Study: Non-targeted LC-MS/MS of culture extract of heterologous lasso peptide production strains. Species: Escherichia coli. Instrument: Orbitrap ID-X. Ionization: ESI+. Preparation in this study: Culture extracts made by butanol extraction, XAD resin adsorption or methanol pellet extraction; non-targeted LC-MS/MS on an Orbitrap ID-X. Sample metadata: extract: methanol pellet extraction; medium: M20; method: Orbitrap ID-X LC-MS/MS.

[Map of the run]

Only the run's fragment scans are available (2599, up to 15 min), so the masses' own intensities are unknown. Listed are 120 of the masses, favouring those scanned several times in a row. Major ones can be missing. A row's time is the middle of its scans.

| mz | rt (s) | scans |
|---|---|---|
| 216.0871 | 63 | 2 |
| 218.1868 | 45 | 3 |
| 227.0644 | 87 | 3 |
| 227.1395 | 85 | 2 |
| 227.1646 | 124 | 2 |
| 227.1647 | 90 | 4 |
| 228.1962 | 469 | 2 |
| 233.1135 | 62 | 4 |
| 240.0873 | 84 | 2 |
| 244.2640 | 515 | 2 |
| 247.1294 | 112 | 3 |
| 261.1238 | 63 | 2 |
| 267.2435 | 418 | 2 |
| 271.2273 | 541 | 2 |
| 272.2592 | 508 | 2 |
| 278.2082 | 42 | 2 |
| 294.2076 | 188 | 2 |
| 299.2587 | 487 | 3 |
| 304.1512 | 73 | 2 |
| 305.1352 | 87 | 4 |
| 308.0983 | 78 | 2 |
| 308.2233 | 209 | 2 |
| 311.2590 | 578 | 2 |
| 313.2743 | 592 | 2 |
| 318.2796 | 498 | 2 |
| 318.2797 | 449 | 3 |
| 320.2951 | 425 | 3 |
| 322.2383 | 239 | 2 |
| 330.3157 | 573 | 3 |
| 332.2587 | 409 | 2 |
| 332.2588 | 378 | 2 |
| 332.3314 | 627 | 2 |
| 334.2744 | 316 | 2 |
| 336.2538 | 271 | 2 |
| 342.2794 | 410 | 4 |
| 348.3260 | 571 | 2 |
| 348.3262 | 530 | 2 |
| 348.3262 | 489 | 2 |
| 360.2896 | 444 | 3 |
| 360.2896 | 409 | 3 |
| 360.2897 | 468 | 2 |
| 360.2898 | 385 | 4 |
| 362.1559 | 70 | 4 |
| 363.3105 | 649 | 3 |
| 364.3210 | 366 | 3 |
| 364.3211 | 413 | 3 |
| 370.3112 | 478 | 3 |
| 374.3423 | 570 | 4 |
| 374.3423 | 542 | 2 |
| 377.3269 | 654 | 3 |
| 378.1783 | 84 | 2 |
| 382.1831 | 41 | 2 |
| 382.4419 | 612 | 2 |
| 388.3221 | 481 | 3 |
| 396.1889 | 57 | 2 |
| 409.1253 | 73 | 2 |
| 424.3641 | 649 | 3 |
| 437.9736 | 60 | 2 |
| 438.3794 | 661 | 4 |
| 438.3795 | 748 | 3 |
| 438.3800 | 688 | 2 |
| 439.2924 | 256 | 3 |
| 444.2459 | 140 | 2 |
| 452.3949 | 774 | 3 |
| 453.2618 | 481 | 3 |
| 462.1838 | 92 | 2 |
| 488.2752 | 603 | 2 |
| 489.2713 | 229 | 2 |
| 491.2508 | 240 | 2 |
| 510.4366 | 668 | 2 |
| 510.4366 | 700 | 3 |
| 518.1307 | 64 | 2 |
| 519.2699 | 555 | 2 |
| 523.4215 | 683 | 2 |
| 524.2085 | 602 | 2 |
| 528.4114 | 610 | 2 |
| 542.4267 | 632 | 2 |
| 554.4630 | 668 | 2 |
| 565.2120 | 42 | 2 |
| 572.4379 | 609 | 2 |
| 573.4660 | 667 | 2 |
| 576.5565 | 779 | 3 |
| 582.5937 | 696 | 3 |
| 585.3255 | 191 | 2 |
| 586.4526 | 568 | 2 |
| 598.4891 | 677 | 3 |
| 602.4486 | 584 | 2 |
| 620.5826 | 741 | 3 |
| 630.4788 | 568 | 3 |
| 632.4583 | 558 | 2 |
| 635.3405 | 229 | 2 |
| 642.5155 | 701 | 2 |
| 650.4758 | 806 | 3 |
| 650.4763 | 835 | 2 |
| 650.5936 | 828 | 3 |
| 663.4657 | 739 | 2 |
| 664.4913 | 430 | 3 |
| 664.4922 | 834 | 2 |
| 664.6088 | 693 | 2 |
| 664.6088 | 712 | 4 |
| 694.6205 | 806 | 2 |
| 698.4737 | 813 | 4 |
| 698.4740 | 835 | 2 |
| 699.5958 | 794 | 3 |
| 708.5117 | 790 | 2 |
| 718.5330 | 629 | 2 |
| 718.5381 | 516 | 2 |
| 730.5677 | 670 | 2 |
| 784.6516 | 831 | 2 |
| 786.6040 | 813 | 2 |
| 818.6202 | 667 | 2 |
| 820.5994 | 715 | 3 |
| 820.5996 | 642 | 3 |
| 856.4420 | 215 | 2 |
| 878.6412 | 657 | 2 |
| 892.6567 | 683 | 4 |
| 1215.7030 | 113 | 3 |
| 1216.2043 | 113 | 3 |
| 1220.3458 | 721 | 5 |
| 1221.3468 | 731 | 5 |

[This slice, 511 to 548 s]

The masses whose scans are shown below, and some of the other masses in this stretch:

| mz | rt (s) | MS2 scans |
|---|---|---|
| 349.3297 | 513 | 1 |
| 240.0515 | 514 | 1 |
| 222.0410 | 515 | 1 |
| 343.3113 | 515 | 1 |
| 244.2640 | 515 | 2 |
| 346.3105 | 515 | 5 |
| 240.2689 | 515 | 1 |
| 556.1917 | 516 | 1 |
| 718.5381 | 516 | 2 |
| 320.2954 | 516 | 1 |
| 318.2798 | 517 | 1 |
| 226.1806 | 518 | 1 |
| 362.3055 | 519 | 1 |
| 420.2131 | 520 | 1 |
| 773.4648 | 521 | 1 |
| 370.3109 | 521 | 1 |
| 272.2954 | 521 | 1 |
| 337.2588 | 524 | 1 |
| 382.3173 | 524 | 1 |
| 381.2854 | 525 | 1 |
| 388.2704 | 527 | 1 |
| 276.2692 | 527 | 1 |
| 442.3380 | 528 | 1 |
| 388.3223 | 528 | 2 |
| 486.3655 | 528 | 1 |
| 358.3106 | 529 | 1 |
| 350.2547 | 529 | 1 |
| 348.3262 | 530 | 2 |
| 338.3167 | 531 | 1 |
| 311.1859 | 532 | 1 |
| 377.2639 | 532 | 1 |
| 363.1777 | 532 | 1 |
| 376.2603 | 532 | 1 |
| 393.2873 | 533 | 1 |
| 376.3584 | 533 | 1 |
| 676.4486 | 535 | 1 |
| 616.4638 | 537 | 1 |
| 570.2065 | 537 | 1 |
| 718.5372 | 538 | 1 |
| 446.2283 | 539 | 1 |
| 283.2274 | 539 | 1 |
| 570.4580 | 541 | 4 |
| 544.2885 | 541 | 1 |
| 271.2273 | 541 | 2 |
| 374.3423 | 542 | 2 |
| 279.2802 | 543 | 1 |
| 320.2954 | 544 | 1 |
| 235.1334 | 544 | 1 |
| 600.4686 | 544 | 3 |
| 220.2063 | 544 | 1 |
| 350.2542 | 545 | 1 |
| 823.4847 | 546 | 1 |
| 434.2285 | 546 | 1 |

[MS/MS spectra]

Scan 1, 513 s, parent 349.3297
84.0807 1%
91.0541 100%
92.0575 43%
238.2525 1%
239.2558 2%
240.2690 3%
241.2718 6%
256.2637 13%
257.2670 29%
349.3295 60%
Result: Ion C23H42NO+, likely [M]+ of C23H42NO; structure open. The selected precursor is its M+1 isotope peak.

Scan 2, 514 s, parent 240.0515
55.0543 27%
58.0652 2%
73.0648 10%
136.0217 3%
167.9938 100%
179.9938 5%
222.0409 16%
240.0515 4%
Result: Ion C11H14NOS2+, likely [M+H]+ of C11H13NOS2; structure open.
Peaks: 240.0515 precursor; 222.0409 C11H12NS2+; 179.9938 C8H6NS2+; 167.9938 C7H6NS2+; 73.0648 C4H9O+; 55.0543 C4H7+
Structure candidates for C11H13NOS2 [M+H]+, most likely first: 23% 3-(1,3-benzothiazol-2-ylsulfanyl)butan-2-ol, CC(O)C(C)Sc1nc2ccccc2s1; 16% 1-(1,3-benzothiazol-2-ylsulfanyl)butan-2-ol, CCC(O)CSc1nc2ccccc2s1; 5% 4-(1,3-benzothiazol-2-ylsulfanyl)butan-2-ol, CC(O)CCSc1nc2ccccc2s1; 56% other

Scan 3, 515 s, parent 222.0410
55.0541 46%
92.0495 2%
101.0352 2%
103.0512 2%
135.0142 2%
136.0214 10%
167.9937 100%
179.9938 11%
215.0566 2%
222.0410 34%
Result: Appears at about the same time as scan 2, and together they fit one molecule, C11H13NOS2, as [M+H]+ there and [M+H-H2O]+ here. That would make the ion C11H12NS2+.
Peaks: 222.0410 precursor; 179.9938 C8H6NS2+; 167.9937 C7H6NS2+; 136.0214 C7H6NS+; 55.0541 C4H7+

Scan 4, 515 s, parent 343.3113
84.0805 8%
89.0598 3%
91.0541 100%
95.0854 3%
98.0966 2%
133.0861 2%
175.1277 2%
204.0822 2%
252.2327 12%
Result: Composition C23H39N2+; not identified further.
Peaks: 91.0541 C7H7+; 84.0805 C5H10N+
Structure candidates for C23H38N2 [M+H]+, most likely first: 11% 1-benzyl-3-dodecyl-2-methyl-2H-imidazole, CCCCCCCCCCCCN1C=CN(Cc2ccccc2)C1C; 89% other

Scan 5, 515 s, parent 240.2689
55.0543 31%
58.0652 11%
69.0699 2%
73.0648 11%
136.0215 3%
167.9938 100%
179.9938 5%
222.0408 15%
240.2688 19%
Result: Tentative composition C16H34N+. Some main peaks are unassigned, so the spectrum may be mixed.

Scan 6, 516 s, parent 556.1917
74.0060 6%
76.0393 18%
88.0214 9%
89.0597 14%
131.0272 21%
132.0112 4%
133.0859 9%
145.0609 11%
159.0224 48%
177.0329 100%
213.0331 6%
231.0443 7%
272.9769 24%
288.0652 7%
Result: Small ions: 145.0609 C5H9N2O3+, 133.0859 C6H13O3+, 89.0597 C4H9O2+, 76.0393 C2H6NO2+. No formula scored well. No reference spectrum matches.

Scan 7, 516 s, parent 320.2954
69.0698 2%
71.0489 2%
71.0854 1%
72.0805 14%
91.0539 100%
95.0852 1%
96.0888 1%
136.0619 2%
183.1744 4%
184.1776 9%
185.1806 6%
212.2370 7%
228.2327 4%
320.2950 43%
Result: Ion C21H38NO+, likely [M]+ of C21H38NO; structure open. Likely class: Benzene and substituted derivatives.
Peaks: 320.2950 precursor; 228.2327 C14H30NO+; 212.2370 C14H30N+; 91.0539 C7H7+; 72.0805 C4H10N+

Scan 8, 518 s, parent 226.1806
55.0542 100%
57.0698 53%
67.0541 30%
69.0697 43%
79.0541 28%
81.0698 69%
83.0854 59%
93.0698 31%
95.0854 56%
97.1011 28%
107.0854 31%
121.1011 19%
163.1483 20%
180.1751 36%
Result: Composition C13H24NO2+; not identified further.
Peaks: 180.1751 C12H22N+; 163.1483 C12H19+; 121.1011 C9H13+; 107.0854 C8H11+; 97.1011 C7H13+; 95.0854 C7H11+; 93.0698 C7H9+; 83.0854 C6H11+; 81.0698 C6H9+; 79.0541 C6H7+; 69.0697 C5H9+; 67.0541 C5H7+; 57.0698 C4H9+; 55.0542 C4H7+

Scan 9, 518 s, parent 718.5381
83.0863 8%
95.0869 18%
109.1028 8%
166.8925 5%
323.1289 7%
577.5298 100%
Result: Probably PA 36:2, C39H73O8P, as [M+NH4]+. This scan alone may not settle the call.
Peaks: 577.5298 C34H74O4P+; 83.0863 C6H11+

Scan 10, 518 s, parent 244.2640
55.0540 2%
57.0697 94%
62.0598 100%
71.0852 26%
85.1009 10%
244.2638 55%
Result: Composition C15H34NO+; not identified further.
Peaks: 244.2638 precursor; 85.1009 C6H13+; 71.0852 C5H11+; 62.0598 C2H8NO+; 57.0697 C4H9+

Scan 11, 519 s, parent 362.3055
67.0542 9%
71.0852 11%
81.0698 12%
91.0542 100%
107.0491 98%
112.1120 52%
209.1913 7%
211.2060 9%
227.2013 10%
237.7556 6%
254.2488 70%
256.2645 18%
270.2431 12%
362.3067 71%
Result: Ion C23H40NO2+, likely [M]+ of C23H40NO2; structure open.
Peaks: 362.3067 precursor; 270.2431 C16H32NO2+; 227.2013 C14H27O2+; 211.2060 C14H27O+; 112.1120 C7H14N+; 107.0491 C7H7O+; 91.0542 C7H7+; 81.0698 C6H9+; 71.0852 C5H11+; 67.0542 C5H7+

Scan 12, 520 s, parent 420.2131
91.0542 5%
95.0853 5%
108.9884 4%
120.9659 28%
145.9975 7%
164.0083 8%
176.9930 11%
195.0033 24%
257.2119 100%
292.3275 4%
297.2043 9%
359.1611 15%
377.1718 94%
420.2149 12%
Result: Probably LPE 12:0, C17H36NO7P, as [M+Na]+.

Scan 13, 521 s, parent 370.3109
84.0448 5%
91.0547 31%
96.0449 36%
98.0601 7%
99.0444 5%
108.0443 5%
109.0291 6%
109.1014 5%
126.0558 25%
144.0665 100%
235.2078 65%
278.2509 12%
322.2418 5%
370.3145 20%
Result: Tentative composition C25H40NO+. This ion alone may not settle the call.

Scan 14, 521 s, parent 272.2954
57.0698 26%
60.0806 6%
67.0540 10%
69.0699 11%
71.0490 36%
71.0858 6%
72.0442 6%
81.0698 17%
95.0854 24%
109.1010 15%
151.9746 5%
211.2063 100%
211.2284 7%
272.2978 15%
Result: Candidate ion formulas, none certain: C17H38NO+ 0.84. The first would be C17H37NO as [M+H]+. Assuming C17H38NO+: fragment formulas: 109.1010 C8H13+, 95.0854 C7H11+, 81.0698 C6H9+, 71.0858 C5H11+, 71.0490 C4H7O+, 69.0699 C5H9+, 67.0540 C5H7+, 60.0806 C3H10N+, 57.0698 C4H9+. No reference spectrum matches.

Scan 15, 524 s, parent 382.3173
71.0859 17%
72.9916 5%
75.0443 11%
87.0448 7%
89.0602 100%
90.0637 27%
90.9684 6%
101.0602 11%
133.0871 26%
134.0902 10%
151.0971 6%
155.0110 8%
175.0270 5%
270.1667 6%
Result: Small ions: 101.0602 C5H9O2+, 89.0602 C4H9O2+, 75.0443 C3H7O2+, 72.9916 C2HO3+, 71.0859 C5H11+. Often a marker: 89.0602 (polyethylene glycol unit); isomers are possible. No formula scored well. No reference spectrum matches.

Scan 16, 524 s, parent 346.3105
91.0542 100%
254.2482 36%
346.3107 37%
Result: Ion C23H40NO+, likely [M]+ of C23H40NO; structure open. Likely class: Benzene and substituted derivatives.
Peaks: 346.3107 precursor; 254.2482 C16H32NO+; 91.0542 C7H7+
Structure candidates for C23H40NO [M]+, most likely first: 6% CC(=O)CCCCCCCCCCCC[N+](C)(C)Cc1ccccc1; 4% CCCCCCCCCCCC(=O)CC[N+](C)(C)Cc1ccccc1 (in silico); 3% CCCCCCCCC(=O)CCCCC[N+](C)(C)Cc1ccccc1 (in silico); 87% other

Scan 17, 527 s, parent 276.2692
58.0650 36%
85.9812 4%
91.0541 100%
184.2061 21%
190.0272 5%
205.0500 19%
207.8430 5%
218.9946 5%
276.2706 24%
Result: [M]+ of C19H34N; probably Benzyl-dimethyl-decylammonium, CCCCCCCCCC[N+](C)(C)Cc1ccccc1 or a near isomer.
Peaks: 276.2706 precursor; 184.2061 C12H26N+; 91.0541 C7H7+; 58.0650 C3H8N+

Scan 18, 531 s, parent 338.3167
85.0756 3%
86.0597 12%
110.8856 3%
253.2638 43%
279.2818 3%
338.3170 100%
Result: Candidate ion formulas, none certain: C20H40N3O+ 0.70. The first would be C20H39N3O as [M+H]+. Assuming C20H40N3O+: assigned ions: 253.2638 C16H33N2+, 86.0597 C4H8NO+, 85.0756 C4H9N2+. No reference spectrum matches.

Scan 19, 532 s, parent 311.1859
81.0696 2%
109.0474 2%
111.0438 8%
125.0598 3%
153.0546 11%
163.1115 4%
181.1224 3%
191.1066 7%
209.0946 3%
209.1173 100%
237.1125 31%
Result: Ion C17H27O5+, likely [M+H]+ of C17H26O5; structure open.
Peaks: 237.1125 C13H17O4+; 209.1173 C12H17O3+; 191.1066 C12H15O2+; 153.0546 C8H9O3+; 111.0438 C6H7O2+

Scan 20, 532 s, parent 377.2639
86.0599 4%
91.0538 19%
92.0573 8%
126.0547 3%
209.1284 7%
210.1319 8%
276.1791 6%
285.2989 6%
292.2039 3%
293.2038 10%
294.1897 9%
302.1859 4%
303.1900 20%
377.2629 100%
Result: Composition C21H34N3O3+; not identified further. The selected precursor is its M+1 isotope peak.

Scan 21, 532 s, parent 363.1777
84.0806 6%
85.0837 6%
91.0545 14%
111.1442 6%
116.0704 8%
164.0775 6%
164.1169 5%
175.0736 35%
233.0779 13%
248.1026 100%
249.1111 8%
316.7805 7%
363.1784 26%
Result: Ion C18H28NaO6+, likely [M+Na]+ of C18H28O6; structure open.
Peaks: 363.1784 precursor; 249.1111 C14H17O4+; 248.1026 C12H17NaO4+•; 233.0779 C11H14NaO4+; 175.0736 C9H12NaO2+; 91.0545 C7H7+

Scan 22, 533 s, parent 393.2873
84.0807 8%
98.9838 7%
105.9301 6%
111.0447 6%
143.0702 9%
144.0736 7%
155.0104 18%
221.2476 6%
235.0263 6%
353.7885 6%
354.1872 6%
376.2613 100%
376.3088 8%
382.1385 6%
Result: Tentative composition C21H37N4O3+. This scan alone may not settle the call.

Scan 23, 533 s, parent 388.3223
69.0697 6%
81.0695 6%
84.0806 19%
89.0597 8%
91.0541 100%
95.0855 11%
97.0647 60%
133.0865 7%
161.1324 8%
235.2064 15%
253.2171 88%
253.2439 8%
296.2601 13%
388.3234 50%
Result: Composition C25H42NO2+; not identified further.
Peaks: 388.3234 precursor; 235.2064 C16H27O+; 161.1324 C12H17+; 97.0647 C6H9O+; 95.0855 C7H11+; 91.0541 C7H7+; 84.0806 C5H10N+; 81.0695 C6H9+; 69.0697 C5H9+

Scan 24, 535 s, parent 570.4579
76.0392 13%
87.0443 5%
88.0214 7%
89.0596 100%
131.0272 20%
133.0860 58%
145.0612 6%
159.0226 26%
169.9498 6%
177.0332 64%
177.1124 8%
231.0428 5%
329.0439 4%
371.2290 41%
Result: Tentative composition C29H64NO9+.
Peaks: 177.1124 C8H17O4+; 133.0860 C6H13O3+; 89.0596 C4H9O2+; 87.0443 C4H7O2+

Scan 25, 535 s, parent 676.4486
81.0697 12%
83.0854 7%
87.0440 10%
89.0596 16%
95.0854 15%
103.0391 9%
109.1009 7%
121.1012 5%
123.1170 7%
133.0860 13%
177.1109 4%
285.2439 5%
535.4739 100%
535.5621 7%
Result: Small ions: 133.0860 C6H13O3+, 123.1170 C9H15+, 121.1012 C9H13+, 109.1009 C8H13+, 103.0391 C4H7O3+, 95.0854 C7H11+, 89.0596 C4H9O2+, 87.0440 C4H7O2+, 83.0854 C6H11+, 81.0697 C6H9+. Often a marker: 89.0596 (polyethylene glycol unit); isomers are possible. No formula scored well. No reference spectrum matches.

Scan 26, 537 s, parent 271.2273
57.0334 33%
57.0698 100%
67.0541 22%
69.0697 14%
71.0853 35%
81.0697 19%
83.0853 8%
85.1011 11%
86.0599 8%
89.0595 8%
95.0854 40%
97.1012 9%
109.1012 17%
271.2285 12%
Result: Composition C16H31O3+; not identified further.
Peaks: 271.2285 precursor; 109.1012 C8H13+; 97.1012 C7H13+; 95.0854 C7H11+; 85.1011 C6H13+; 83.0853 C6H11+; 81.0697 C6H9+; 71.0853 C5H11+; 69.0697 C5H9+; 67.0541 C5H7+; 57.0698 C4H9+; 57.0334 C3H5O+

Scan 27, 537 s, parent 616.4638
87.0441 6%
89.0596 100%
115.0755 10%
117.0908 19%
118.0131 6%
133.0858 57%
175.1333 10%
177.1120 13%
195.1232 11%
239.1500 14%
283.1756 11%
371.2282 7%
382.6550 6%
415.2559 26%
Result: Tentatively CCCCCCCCCCOCCOCCOCCOCCOCCOCCOCCOCCOCCOCCO or a related isomer (C30H62O11, [M+NH4]+).
Peaks: 371.2282 C16H35O9+; 283.1756 C12H27O7+; 195.1232 C8H19O5+; 177.1120 C8H17O4+; 175.1333 C9H19O3+; 133.0858 C6H13O3+; 117.0908 C6H13O2+; 115.0755 C6H11O2+; 89.0596 C4H9O2+; 87.0441 C4H7O2+
Structure candidates for C30H62O11 [M+NH4]+, most likely first: 33% CCCCCCCCCCOCCOCCOCCOCCOCCOCCOCCOCCOCCOCCO; 67% other

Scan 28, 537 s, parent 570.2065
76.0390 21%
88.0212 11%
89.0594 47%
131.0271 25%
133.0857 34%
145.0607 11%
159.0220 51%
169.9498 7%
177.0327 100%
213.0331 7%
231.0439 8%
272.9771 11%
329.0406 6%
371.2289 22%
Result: Small ions: 145.0607 C5H9N2O3+, 133.0857 C6H13O3+, 89.0594 C4H9O2+, 76.0390 C2H6NO2+. Often a marker: 133.0857 (polyethylene glycol unit), 89.0594 (polyethylene glycol unit); isomers are possible. No formula scored well. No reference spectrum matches.

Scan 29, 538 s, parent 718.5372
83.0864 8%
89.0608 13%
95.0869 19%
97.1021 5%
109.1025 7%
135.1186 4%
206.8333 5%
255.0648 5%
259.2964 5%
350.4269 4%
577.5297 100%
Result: Candidate ion formulas, none certain: C39H77NO8P+ 0.09. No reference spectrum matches.

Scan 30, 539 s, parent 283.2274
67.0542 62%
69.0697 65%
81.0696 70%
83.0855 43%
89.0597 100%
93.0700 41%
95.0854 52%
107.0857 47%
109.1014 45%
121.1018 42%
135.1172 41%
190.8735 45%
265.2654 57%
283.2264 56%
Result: Ion C17H31O3+, likely [M+H]+ of C17H30O3; structure open.
Peaks: 283.2264 precursor; 135.1172 C10H15+; 121.1018 C9H13+; 109.1014 C8H13+; 107.0857 C8H11+; 95.0854 C7H11+; 93.0700 C7H9+; 83.0855 C6H11+; 81.0696 C6H9+; 69.0697 C5H9+; 67.0542 C5H7+

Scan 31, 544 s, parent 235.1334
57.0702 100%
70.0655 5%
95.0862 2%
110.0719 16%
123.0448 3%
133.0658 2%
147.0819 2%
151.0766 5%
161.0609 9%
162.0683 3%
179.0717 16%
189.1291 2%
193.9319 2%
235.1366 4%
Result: Small ions: 57.0702 C4H9+. Candidate ion formulas, none certain: C14H19O3+ 0.86. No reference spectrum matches.

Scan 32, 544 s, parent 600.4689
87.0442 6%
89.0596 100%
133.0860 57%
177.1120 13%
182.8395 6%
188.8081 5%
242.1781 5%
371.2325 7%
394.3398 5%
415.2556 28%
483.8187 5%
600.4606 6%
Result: [M+NH4]+ of C30H62O10; probably Polidocanol, CCCCCCCCCCCCOCCOCCOCCOCCOCCOCCOCCOCCOCCO or a near isomer.
Peaks: 600.4606 precursor; 177.1120 C8H17O4+; 133.0860 C6H13O3+; 89.0596 C4H9O2+; 87.0442 C4H7O2+

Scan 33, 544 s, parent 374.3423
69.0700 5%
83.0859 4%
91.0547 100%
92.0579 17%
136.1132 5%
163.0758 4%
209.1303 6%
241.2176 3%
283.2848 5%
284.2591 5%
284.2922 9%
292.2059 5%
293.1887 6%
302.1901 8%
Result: Composition C25H44NO+; not identified further. This scan alone may not settle the call.
Peaks: 91.0547 C7H7+; 69.0700 C5H9+

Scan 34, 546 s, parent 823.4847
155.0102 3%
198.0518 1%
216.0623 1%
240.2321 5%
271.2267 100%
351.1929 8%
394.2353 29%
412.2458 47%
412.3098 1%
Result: Composition C36H77N2O14P2+; not identified further.
Peaks: 412.2458 C18H39NO7P+; 394.2353 C18H37NO6P+; 351.1929 C16H32O6P+; 271.2267 C16H31O3+; 240.2321 C15H30NO+

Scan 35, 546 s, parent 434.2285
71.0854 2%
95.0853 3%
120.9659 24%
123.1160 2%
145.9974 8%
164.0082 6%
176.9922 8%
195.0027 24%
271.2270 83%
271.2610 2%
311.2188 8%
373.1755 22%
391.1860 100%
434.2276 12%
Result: Probably LPE 13:0, C18H38NO7P, as [M+Na]+.
Peaks: 434.2276 precursor; 391.1860 C16H33NaO7P+; 373.1755 C16H31NaO6P+; 311.2188 C16H32NaO4+; 271.2270 C16H31O3+; 195.0027 C3H9NaO6P+; 176.9922 C3H7NaO5P+; 164.0082 C2H8NNaO4P+; 145.9974 C2H6NNaO3P+

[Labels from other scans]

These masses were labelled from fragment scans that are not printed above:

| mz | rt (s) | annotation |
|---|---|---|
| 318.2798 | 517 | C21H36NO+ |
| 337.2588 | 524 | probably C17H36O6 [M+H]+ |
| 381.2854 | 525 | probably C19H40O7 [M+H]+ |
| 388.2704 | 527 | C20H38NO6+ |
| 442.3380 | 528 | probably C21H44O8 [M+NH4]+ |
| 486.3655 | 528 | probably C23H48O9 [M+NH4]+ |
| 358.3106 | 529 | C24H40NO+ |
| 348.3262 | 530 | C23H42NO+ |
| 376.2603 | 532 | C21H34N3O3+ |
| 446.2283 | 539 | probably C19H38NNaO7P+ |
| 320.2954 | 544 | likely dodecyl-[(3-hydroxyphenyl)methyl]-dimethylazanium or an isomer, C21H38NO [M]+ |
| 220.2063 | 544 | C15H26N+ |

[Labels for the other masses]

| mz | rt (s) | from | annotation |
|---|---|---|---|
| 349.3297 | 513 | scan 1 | perhaps an isotope peak of C23H42NO+ |
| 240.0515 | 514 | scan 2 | probably C11H13NOS2 [M+H]+ |
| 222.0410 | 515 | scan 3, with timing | probably [M+H-H2O]+ of the molecule that gives 240.0515 (C11H13NOS2) |
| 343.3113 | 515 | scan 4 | C23H39N2+ |
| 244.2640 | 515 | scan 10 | C15H34NO+ |
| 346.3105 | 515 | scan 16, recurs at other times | probably C23H40NO [M]+ (perhaps background, or a peak's tail) |
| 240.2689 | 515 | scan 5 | tentatively C16H34N+ (the spectrum may be mixed) |
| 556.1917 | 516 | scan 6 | unknown |
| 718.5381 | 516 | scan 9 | likely PA 36:2, C39H73O8P [M+NH4]+ |
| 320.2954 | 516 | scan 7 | probably C21H38NO [M]+ |
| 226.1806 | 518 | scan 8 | C13H24NO2+ |
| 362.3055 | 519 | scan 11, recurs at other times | probably C23H40NO2 [M]+ (perhaps background, or a peak's tail) |
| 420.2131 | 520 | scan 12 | likely LPE 12:0, C17H36NO7P [M+Na]+, often an added standard |
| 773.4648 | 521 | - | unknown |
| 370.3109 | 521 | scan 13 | tentatively C25H40NO+ |
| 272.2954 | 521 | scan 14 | unknown |
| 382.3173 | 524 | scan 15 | unknown |
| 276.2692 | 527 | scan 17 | likely Benzyl-dimethyl-decylammonium or an isomer, C19H34N [M]+, usually a lab contaminant |
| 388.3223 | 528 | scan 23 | C25H42NO2+ |
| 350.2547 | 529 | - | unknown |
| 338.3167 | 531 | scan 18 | unknown |
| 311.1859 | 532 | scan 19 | probably C17H26O5 [M+H]+ |
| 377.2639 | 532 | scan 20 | perhaps an isotope peak of C21H34N3O3+ |
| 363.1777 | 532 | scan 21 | probably C18H28O6 [M+Na]+ |
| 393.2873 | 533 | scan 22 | tentatively C21H37N4O3+ |
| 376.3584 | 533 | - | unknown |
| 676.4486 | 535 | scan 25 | unknown |
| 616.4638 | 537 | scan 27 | tentatively CCCCCCCCCCOCCOCCOCCOCCOCCOCCOCCOCCOCCOCCO or an isomer, C30H62O11 [M+NH4]+, usually a lab contaminant |
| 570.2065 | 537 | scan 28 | unknown |
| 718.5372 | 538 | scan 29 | unknown |
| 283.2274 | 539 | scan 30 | probably C17H30O3 [M+H]+ |
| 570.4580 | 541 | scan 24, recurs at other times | tentatively C29H64NO9+ (perhaps background, or a peak's tail) |
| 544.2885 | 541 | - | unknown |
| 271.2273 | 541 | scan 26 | C16H31O3+ |
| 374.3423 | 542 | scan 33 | probably C25H44NO+ |
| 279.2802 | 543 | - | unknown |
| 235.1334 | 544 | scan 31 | unknown |
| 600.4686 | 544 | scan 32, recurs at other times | likely Polidocanol or an isomer, C30H62O10 [M+NH4]+, usually a lab contaminant (perhaps background, or a peak's tail) |
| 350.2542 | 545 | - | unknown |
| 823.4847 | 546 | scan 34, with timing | probably [2M+H]+ of the molecule that gives 434.2285 (likely LPE 13:0) |
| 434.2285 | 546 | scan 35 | likely LPE 13:0, C18H38NO7P [M+Na]+ |

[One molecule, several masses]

- At 514 s, 2 masses probably come from one molecule, C11H13NOS2: 240.0515 [M+H]+ and 222.0410 [M+H-H2O]+.
- At 546 s, 2 masses probably come from one molecule, likely LPE 13:0 (C18H38NO7P): 434.2285 [M+Na]+ and 823.4847 [2M+H]+.